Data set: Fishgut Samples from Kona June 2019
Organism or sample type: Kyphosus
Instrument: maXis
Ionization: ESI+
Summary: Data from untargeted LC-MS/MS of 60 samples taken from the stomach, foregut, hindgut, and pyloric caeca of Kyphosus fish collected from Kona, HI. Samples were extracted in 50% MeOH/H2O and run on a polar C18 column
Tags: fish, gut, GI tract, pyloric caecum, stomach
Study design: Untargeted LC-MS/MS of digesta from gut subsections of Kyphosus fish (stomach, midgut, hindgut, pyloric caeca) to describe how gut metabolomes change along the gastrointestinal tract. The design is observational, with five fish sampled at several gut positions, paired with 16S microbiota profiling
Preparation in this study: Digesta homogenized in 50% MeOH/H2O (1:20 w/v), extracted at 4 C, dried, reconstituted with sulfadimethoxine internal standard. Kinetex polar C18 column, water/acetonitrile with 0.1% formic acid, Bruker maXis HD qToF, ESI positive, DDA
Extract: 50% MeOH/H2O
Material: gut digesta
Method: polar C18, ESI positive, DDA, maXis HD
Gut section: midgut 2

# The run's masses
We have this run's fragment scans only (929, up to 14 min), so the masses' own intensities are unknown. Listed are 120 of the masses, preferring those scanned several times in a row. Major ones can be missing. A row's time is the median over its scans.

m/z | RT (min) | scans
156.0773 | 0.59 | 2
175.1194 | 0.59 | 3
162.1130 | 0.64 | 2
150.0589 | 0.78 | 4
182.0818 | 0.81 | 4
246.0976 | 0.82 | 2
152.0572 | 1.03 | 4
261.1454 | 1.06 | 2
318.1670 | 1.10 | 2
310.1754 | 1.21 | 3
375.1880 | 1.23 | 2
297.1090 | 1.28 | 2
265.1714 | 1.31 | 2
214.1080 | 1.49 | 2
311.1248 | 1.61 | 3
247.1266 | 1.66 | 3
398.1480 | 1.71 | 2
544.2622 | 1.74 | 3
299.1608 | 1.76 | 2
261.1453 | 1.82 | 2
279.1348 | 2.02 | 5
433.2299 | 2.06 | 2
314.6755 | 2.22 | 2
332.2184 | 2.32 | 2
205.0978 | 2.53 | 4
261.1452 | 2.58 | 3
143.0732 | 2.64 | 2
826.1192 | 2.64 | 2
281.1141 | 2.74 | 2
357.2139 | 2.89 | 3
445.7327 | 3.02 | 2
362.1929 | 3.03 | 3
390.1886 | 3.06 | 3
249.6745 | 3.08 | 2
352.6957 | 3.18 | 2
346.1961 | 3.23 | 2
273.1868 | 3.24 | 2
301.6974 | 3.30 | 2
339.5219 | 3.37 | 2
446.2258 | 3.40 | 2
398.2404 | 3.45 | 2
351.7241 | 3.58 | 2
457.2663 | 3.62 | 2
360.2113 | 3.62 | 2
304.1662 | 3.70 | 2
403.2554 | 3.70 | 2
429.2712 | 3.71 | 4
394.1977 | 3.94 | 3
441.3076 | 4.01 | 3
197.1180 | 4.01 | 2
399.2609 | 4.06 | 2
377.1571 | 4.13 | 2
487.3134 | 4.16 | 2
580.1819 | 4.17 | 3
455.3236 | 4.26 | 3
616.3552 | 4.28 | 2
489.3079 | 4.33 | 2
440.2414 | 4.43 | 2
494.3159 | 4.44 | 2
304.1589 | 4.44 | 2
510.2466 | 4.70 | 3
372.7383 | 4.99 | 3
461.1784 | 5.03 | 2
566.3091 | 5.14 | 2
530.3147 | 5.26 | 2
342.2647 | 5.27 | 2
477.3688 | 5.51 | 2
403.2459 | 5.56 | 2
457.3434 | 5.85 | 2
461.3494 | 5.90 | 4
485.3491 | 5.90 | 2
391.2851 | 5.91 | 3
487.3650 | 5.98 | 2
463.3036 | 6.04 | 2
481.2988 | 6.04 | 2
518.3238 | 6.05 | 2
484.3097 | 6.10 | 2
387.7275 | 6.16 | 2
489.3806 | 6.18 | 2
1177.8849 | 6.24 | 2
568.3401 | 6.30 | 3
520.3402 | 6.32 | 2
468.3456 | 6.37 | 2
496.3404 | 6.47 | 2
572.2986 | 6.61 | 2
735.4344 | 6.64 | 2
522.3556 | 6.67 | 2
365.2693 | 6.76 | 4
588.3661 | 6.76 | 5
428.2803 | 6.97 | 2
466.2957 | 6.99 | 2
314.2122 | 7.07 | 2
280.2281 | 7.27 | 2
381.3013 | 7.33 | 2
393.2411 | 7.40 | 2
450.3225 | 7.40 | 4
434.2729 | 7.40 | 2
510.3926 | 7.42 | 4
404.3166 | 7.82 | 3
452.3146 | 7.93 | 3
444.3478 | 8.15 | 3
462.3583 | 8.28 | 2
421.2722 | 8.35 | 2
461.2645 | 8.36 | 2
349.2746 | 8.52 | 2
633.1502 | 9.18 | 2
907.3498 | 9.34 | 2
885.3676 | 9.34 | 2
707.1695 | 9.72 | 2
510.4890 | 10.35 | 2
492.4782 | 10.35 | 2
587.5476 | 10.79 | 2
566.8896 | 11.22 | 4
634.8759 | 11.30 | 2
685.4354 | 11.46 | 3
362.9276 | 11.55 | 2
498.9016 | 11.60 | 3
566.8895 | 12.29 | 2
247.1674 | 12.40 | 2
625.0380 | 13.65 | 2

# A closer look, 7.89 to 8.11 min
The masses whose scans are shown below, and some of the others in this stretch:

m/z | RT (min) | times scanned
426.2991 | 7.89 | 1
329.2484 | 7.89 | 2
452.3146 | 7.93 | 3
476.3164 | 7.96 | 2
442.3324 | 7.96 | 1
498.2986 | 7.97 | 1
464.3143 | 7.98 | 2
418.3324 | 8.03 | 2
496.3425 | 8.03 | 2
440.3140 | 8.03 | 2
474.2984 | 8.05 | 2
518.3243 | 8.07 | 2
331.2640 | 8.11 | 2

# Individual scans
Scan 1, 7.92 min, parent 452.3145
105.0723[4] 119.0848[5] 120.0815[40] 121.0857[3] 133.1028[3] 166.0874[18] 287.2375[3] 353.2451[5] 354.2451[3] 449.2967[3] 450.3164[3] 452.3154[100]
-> C29H41NO3, [M+H]+: FA 20:4 amide of phenylalanine or an isomer (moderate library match).
Fragment ions:
- 452.3154: precursor
- 166.0874: C9H12NO2+
- 120.0815: C8H10N+

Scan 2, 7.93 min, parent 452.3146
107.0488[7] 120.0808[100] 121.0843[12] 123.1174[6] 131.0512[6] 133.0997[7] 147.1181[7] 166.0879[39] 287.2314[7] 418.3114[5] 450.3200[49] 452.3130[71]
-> Small ions: 147.1181 C11H15+, 123.1174 C9H15+, 120.0808 C8H10N+.

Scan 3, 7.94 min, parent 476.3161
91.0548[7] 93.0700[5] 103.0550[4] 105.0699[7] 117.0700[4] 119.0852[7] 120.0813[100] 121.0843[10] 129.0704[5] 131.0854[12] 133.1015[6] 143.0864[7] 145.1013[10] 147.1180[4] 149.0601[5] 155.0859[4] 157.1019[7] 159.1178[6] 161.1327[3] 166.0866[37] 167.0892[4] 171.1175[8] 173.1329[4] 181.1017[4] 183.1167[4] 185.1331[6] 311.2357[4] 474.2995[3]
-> Lipid FA 22:6 amide of phenylalanine (C31H41NO3, [M+H]+), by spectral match.
Fragment ions:
- 185.1331: C14H17+
- 183.1167: C14H15+
- 181.1017: C14H13+
- 173.1329: C13H17+
- 171.1175: C13H15+
- 166.0866: C9H12NO2+
- 161.1327: C12H17+
- 159.1178: C12H15+
- 157.1019: C12H13+
- 155.0859: C12H11+
- 149.0601: C9H9O2+
- 147.1180: C11H15+
- 145.1013: C11H13+
- 143.0864: C11H11+
- 133.1015: C10H13+
- 131.0854: C10H11+
- 129.0704: C10H9+
- 120.0813: C8H10N+
- 119.0852: C9H11+
- 117.0700: C9H9+
- 105.0699: C8H9+
- 103.0550: C8H7+
- 93.0700: C7H9+
- 91.0548: C7H7+

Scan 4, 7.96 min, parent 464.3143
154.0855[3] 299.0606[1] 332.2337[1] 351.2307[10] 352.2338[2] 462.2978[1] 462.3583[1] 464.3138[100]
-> C28H43NNaO3+; most likely C28H43NO3 as [M+Na]+. No structure assigned. Estimated probability 0.88. Class: Carboxylic acids and derivatives. Another ion of the same compound would help confirm this.
Fragment ions:
- 464.3138: precursor
- 351.2307: C22H32NaO2+

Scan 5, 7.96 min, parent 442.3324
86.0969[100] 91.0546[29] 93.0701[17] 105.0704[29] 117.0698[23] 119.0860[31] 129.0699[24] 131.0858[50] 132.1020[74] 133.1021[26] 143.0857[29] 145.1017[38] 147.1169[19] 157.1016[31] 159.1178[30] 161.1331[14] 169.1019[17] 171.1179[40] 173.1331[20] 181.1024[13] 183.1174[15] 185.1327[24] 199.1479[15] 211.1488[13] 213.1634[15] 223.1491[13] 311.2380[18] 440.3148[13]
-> Appears at about the same time as scan 4, and the two masses fit one molecule, C28H43NO3, as [M+Na]+ there and [M+H]+ here. That would make the ion C28H44NO3+.
Fragment ions:
- 311.2380: C22H31O+
- 223.1491: C17H19+
- 213.1634: C16H21+
- 211.1488: C16H19+
- 199.1479: C15H19+
- 185.1327: C14H17+
- 183.1174: C14H15+
- 181.1024: C14H13+
- 173.1331: C13H17+
- 171.1179: C13H15+
- 169.1019: C13H13+
- 161.1331: C12H17+
- 159.1178: C12H15+
- 157.1016: C12H13+
- 147.1169: C11H15+
- 145.1017: C11H13+
- 143.0857: C11H11+
- 133.1021: C10H13+
- 132.1020: C6H14NO2+
- 131.0858: C10H11+
- 129.0699: C10H9+
- 119.0860: C9H11+
- 117.0698: C9H9+
- 105.0704: C8H9+
- 93.0701: C7H9+
- 91.0546: C7H7+
- 86.0969: C5H12N+

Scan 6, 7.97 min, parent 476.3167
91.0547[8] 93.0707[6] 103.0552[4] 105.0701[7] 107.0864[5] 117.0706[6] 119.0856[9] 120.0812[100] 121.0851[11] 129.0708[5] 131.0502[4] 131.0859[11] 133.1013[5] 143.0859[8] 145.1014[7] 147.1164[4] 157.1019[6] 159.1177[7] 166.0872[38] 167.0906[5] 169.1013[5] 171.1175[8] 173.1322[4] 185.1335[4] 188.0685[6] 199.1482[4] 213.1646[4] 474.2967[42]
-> C31H41NO3, seen as [M+H]+: FA 22:6 amide of phenylalanine. Class: N-acyl amide.
Fragment ions:
- 213.1646: C16H21+
- 199.1482: C15H19+
- 185.1335: C14H17+
- 173.1322: C13H17+
- 171.1175: C13H15+
- 169.1013: C13H13+
- 166.0872: C9H12NO2+
- 159.1177: C12H15+
- 157.1019: C12H13+
- 147.1164: C11H15+
- 145.1014: C11H13+
- 143.0859: C11H11+
- 133.1013: C10H13+
- 131.0859: C10H11+
- 131.0502: C9H7O+
- 129.0708: C10H9+
- 120.0812: C8H10N+
- 119.0856: C9H11+
- 117.0706: C9H9+
- 107.0864: C8H11+
- 105.0701: C8H9+
- 103.0552: C8H7+
- 93.0707: C7H9+
- 91.0547: C7H7+

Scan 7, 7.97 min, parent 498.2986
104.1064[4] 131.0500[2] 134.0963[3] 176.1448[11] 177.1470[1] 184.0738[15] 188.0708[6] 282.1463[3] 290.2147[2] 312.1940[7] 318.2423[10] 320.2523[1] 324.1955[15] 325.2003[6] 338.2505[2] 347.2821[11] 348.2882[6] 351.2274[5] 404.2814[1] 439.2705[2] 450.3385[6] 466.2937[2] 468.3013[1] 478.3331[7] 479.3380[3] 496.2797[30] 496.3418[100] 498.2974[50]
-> Comes out with scan 3, and together they fit one molecule, C31H41NO3, as [M+H]+ there and [M+Na]+ here. So this ion is probably C31H41NNaO3+.

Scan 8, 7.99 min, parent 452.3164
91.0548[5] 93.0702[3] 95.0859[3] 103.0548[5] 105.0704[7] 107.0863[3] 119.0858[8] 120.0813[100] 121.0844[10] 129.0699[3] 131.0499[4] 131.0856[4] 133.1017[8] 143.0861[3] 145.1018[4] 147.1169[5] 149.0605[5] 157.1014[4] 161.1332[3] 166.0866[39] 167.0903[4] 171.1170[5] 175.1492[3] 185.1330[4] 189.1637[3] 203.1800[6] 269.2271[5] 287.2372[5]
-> C29H42NO3+; most likely C29H41NO3 as [M+H]+. No structure assigned. Estimated probability 0.97. Class: Carboxylic acids and derivatives.
Fragment ions:
- 287.2372: C20H31O+
- 269.2271: C20H29+
- 203.1800: C15H23+
- 171.1170: C13H15+
- 166.0866: C9H12NO2+
- 149.0605: C9H9O2+
- 147.1169: C11H15+
- 145.1018: C11H13+
- 133.1017: C10H13+
- 131.0856: C10H11+
- 120.0813: C8H10N+
- 119.0858: C9H11+
- 105.0704: C8H9+
- 103.0548: C8H7+
- 91.0548: C7H7+

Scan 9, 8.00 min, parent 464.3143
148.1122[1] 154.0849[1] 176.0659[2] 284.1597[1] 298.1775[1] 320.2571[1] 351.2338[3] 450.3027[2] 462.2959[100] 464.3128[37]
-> The ion is C28H43NNaO3+. Another ion of the same compound would help confirm this.

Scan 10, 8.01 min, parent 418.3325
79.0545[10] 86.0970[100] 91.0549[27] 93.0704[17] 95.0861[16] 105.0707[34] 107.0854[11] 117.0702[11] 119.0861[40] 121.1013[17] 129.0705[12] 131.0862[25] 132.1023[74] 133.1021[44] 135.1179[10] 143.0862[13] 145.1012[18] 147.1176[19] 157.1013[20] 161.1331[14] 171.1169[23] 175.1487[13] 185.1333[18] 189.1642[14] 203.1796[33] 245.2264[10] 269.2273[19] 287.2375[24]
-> C26H44NO3+; most likely C26H43NO3 as [M+H]+. No structure assigned. Estimated probability 0.95. Class: Carboxylic acids and derivatives.
Fragment ions:
- 287.2375: C20H31O+
- 269.2273: C20H29+
- 245.2264: C18H29+
- 203.1796: C15H23+
- 189.1642: C14H21+
- 185.1333: C14H17+
- 175.1487: C13H19+
- 171.1169: C13H15+
- 161.1331: C12H17+
- 157.1013: C12H13+
- 147.1176: C11H15+
- 145.1012: C11H13+
- 143.0862: C11H11+
- 135.1179: C10H15+
- 133.1021: C10H13+
- 132.1023: C6H14NO2+
- 131.0862: C10H11+
- 129.0705: C10H9+
- 121.1013: C9H13+
- 119.0861: C9H11+
- 117.0702: C9H9+
- 107.0854: C8H11+
- 105.0707: C8H9+
- 95.0861: C7H11+
- 93.0704: C7H9+
- 91.0549: C7H7+
- 86.0970: C5H12N+
- 79.0545: C6H7+

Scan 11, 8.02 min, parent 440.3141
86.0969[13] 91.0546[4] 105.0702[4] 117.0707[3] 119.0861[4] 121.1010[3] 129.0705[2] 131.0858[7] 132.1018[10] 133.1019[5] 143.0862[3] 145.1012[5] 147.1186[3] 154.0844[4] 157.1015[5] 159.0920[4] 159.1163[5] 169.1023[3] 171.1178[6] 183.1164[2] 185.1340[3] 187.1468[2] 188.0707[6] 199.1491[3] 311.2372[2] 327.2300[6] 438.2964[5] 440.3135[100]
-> Elutes with scan 10, and the two masses fit one molecule, C26H43NO3, as [M+H]+ there and [M+Na]+ here. That would make the ion C26H43NNaO3+.
Fragment ions:
- 440.3135: precursor
- 327.2300: C20H32NaO2+
- 199.1491: C15H19+
- 188.0707: C11H10NO2+
- 185.1340: C14H17+
- 171.1178: C13H15+
- 169.1023: C13H13+
- 157.1015: C12H13+
- 154.0844: C6H13NNaO2+
- 145.1012: C11H13+
- 143.0862: C11H11+
- 133.1019: C10H13+
- 132.1018: C6H14NO2+
- 131.0858: C10H11+
- 129.0705: C10H9+
- 121.1010: C9H13+
- 119.0861: C9H11+
- 117.0707: C9H9+
- 105.0702: C8H9+
- 91.0546: C7H7+
- 86.0969: C5H12N+

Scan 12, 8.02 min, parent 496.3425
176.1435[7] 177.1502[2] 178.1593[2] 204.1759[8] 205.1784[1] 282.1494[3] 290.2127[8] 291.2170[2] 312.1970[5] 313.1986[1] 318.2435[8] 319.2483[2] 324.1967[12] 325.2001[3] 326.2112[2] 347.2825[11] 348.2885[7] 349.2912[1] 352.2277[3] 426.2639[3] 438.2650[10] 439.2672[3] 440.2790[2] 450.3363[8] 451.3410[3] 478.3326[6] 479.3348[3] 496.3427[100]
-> Level 4: C31H45NO4 | [M+H]+.
Fragment ions:
- 496.3427: precursor
- 478.3326: C31H44NO3+
- 450.3363: C30H44NO2+
- 440.2790: C27H38NO4+
- 438.2650: C27H36NO4+
- 426.2639: C26H36NO4+
- 352.2277: C23H30NO2+
- 347.2825: C22H37NO2+•
- 326.2112: C21H28NO2+
- 324.1967: C21H26NO2+
- 318.2435: C20H32NO2+
- 312.1970: C20H26NO2+
- 290.2127: C18H28NO2+
- 282.1494: C18H20NO2+
- 204.1759: C14H22N+
- 178.1593: C12H20N+
- 176.1435: C12H18N+

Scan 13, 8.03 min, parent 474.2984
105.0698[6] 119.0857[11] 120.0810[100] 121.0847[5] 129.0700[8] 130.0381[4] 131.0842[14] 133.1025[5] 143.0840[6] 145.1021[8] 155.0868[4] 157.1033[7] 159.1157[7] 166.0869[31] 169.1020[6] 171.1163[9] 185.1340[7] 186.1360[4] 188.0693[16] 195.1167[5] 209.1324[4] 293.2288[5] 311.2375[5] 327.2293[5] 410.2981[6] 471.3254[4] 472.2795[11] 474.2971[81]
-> Likely the lipid FA 20:4 amide of phenylalanine (C29H41NO3, [M+Na]+). Estimated probability 0.78.
Fragment ions:
- 474.2971: precursor
- 327.2293: C20H32NaO2+
- 311.2375: C22H31O+
- 293.2288: C22H29+
- 209.1324: C16H17+
- 195.1167: C15H15+
- 188.0693: C9H11NNaO2+
- 185.1340: C14H17+
- 169.1020: C13H13+
- 166.0869: C9H12NO2+
- 155.0868: C12H11+
- 145.1021: C11H13+
- 133.1025: C10H13+
- 129.0700: C10H9+
- 120.0810: C8H10N+
- 119.0857: C9H11+
- 105.0698: C8H9+

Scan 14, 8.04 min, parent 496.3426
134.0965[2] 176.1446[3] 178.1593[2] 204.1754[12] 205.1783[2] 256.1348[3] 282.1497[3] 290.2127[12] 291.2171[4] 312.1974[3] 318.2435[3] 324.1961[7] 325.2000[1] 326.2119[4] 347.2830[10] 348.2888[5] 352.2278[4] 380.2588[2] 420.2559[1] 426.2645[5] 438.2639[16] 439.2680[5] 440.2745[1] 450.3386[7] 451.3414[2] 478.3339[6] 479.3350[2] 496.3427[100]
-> Ion C31H46NO4+; neutral C31H45NO4, RDBE 10; structure open.
Fragment ions:
- 496.3427: precursor
- 478.3339: C31H44NO3+
- 450.3386: C30H44NO2+
- 438.2639: C27H36NO4+
- 426.2645: C26H36NO4+
- 380.2588: C25H34NO2+
- 352.2278: C23H30NO2+
- 347.2830: C22H37NO2+•
- 326.2119: C21H28NO2+
- 324.1961: C21H26NO2+
- 318.2435: C20H32NO2+
- 312.1974: C20H26NO2+
- 290.2127: C18H28NO2+
- 282.1497: C18H20NO2+
- 256.1348: C16H18NO2+
- 204.1754: C14H22N+
- 178.1593: C12H20N+
- 176.1446: C12H18N+
- 134.0965: C9H12N+

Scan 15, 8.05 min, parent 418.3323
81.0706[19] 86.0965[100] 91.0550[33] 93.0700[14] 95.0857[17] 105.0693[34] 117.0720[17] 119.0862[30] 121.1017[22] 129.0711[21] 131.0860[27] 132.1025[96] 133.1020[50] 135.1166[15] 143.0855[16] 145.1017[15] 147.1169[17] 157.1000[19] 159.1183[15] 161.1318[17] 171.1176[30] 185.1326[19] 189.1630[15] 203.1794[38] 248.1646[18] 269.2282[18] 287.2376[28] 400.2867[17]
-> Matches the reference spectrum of FA 20:4 amide of leucine: C26H43NO3, ion [M+H]+. The chain is known only by its carbons and double bonds.
Fragment ions:
- 287.2376: C20H31O+
- 269.2282: C20H29+
- 203.1794: C15H23+
- 185.1326: C14H17+
- 171.1176: C13H15+
- 159.1183: C12H15+
- 147.1169: C11H15+
- 145.1017: C11H13+
- 143.0855: C11H11+
- 135.1166: C10H15+
- 133.1020: C10H13+
- 132.1025: C6H14NO2+
- 131.0860: C10H11+
- 129.0711: C10H9+
- 121.1017: C9H13+
- 119.0862: C9H11+
- 105.0693: C8H9+
- 95.0857: C7H11+
- 93.0700: C7H9+
- 91.0550: C7H7+
- 86.0965: C5H12N+
- 81.0706: C6H9+

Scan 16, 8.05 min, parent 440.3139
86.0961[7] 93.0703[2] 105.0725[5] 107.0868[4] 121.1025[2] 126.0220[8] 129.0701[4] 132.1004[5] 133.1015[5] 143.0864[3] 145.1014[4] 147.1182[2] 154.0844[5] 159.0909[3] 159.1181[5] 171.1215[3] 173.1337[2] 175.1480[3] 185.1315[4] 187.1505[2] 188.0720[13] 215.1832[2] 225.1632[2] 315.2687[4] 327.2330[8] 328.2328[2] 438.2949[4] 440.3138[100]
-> Elutes with scan 15, and together they fit one molecule, C26H43NO3, as [M+H]+ there and [M+Na]+ here. That would make the ion C26H43NNaO3+.
Fragment ions:
- 440.3138: precursor
- 327.2330: C22H31O2+
- 315.2687: C22H35O+
- 188.0720: C11H10NO2+
- 175.1480: C13H19+
- 173.1337: C13H17+
- 159.1181: C12H15+
- 154.0844: C6H13NNaO2+
- 147.1182: C11H15+
- 145.1014: C11H13+
- 143.0864: C11H11+
- 133.1015: C10H13+
- 129.0701: C10H9+
- 121.1025: C9H13+
- 107.0868: C8H11+
- 93.0703: C7H9+
- 86.0961: C5H12N+

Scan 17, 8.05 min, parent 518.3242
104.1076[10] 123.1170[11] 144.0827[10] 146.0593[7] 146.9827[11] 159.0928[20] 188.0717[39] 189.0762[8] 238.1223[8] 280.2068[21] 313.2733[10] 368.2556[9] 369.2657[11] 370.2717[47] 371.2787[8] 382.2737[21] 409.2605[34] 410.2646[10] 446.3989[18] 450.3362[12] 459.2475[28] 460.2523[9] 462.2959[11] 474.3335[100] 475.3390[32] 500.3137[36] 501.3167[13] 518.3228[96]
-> Appears at about the same time as scan 12, and together they fit one molecule, C31H45NO4, as [M+H]+ there and [M+Na]+ here. Going by this scan only: Mass differences fit H2O to 500.3137, CO2 to 474.3335. Small ions: 123.1170 C9H15+, 104.1076 C5H14NO+. Candidate ion formulas, none certain: C28H44N3O6+, score 0.43; C24H50NNaO7P+, score 0.39.

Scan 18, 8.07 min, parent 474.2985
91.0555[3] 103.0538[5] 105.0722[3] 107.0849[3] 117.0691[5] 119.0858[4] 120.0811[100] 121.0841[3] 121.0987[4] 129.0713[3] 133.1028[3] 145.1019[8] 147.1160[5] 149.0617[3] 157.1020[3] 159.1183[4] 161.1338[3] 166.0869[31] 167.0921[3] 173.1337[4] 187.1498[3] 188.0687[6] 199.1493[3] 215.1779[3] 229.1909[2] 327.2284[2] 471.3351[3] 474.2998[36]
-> Likely the lipid FA 20:4 amide of phenylalanine (C29H41NO3, [M+Na]+). Estimated probability 0.79.
Fragment ions:
- 474.2998: precursor
- 188.0687: C9H11NNaO2+
- 166.0869: C9H12NO2+
- 145.1019: C11H13+
- 120.0811: C8H10N+
- 103.0538: C8H7+

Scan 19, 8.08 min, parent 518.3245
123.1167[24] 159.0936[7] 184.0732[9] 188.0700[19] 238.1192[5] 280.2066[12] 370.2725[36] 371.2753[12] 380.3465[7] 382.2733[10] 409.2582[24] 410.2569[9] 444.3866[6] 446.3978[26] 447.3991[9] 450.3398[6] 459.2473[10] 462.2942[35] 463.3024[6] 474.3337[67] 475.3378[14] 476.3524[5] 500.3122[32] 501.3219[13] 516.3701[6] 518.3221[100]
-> Elutes with scan 12, and the two masses fit one molecule, C31H45NO4, as [M+H]+ there and [M+Na]+ here. Going by this scan only: Mass differences fit CO2 to 474.3337. Small ions: 123.1167 C9H15+.

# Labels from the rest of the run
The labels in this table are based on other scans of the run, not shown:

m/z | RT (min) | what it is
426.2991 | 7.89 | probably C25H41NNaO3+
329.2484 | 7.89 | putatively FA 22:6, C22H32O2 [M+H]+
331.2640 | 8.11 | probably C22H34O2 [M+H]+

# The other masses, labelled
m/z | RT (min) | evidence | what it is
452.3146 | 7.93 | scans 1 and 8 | tentatively FA 20:4 amide of phenylalanine or an isomer, C29H41NO3 [M+H]+
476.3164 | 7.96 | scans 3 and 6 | putatively FA 22:6 amide of phenylalanine, C31H41NO3 [M+H]+
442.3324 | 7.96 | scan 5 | probably C28H43NO3 [M+H]+
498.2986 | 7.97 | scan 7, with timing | probably [M+Na]+ of the molecule that gives 476.3164 (putatively FA 22:6 amide of phenylalanine)
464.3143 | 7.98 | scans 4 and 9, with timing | probably [M+Na]+ of the molecule that gives 442.3324 (C28H43NO3)
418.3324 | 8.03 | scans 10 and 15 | putatively FA 20:4 amide of leucine, C26H43NO3 [M+H]+
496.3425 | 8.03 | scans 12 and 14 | probably C31H45NO4 [M+H]+
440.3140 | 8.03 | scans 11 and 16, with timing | probably [M+Na]+ of the molecule that gives 418.3324 (putatively FA 20:4 amide of leucine)
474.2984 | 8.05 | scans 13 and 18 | likely FA 20:4 amide of phenylalanine, C29H41NO3 [M+Na]+
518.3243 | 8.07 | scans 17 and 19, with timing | probably [M+Na]+ of the molecule that gives 496.3425 (C31H45NO4)

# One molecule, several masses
- At 7.96 min, 2 masses probably come from one molecule, putatively FA 22:6 amide of phenylalanine (C31H41NO3): 476.3164 [M+H]+ and 498.2986 [M+Na]+.
- At 7.96 min, 2 masses probably come from one molecule, C28H43NO3: 442.3324 [M+H]+ and 464.3143 [M+Na]+.
- At 8.03 min, 2 masses probably come from one molecule, putatively FA 20:4 amide of leucine (C26H43NO3): 418.3324 [M+H]+ and 440.3140 [M+Na]+.
- At 8.03 min, 2 masses probably come from one molecule, C31H45NO4: 496.3425 [M+H]+ and 518.3243 [M+Na]+.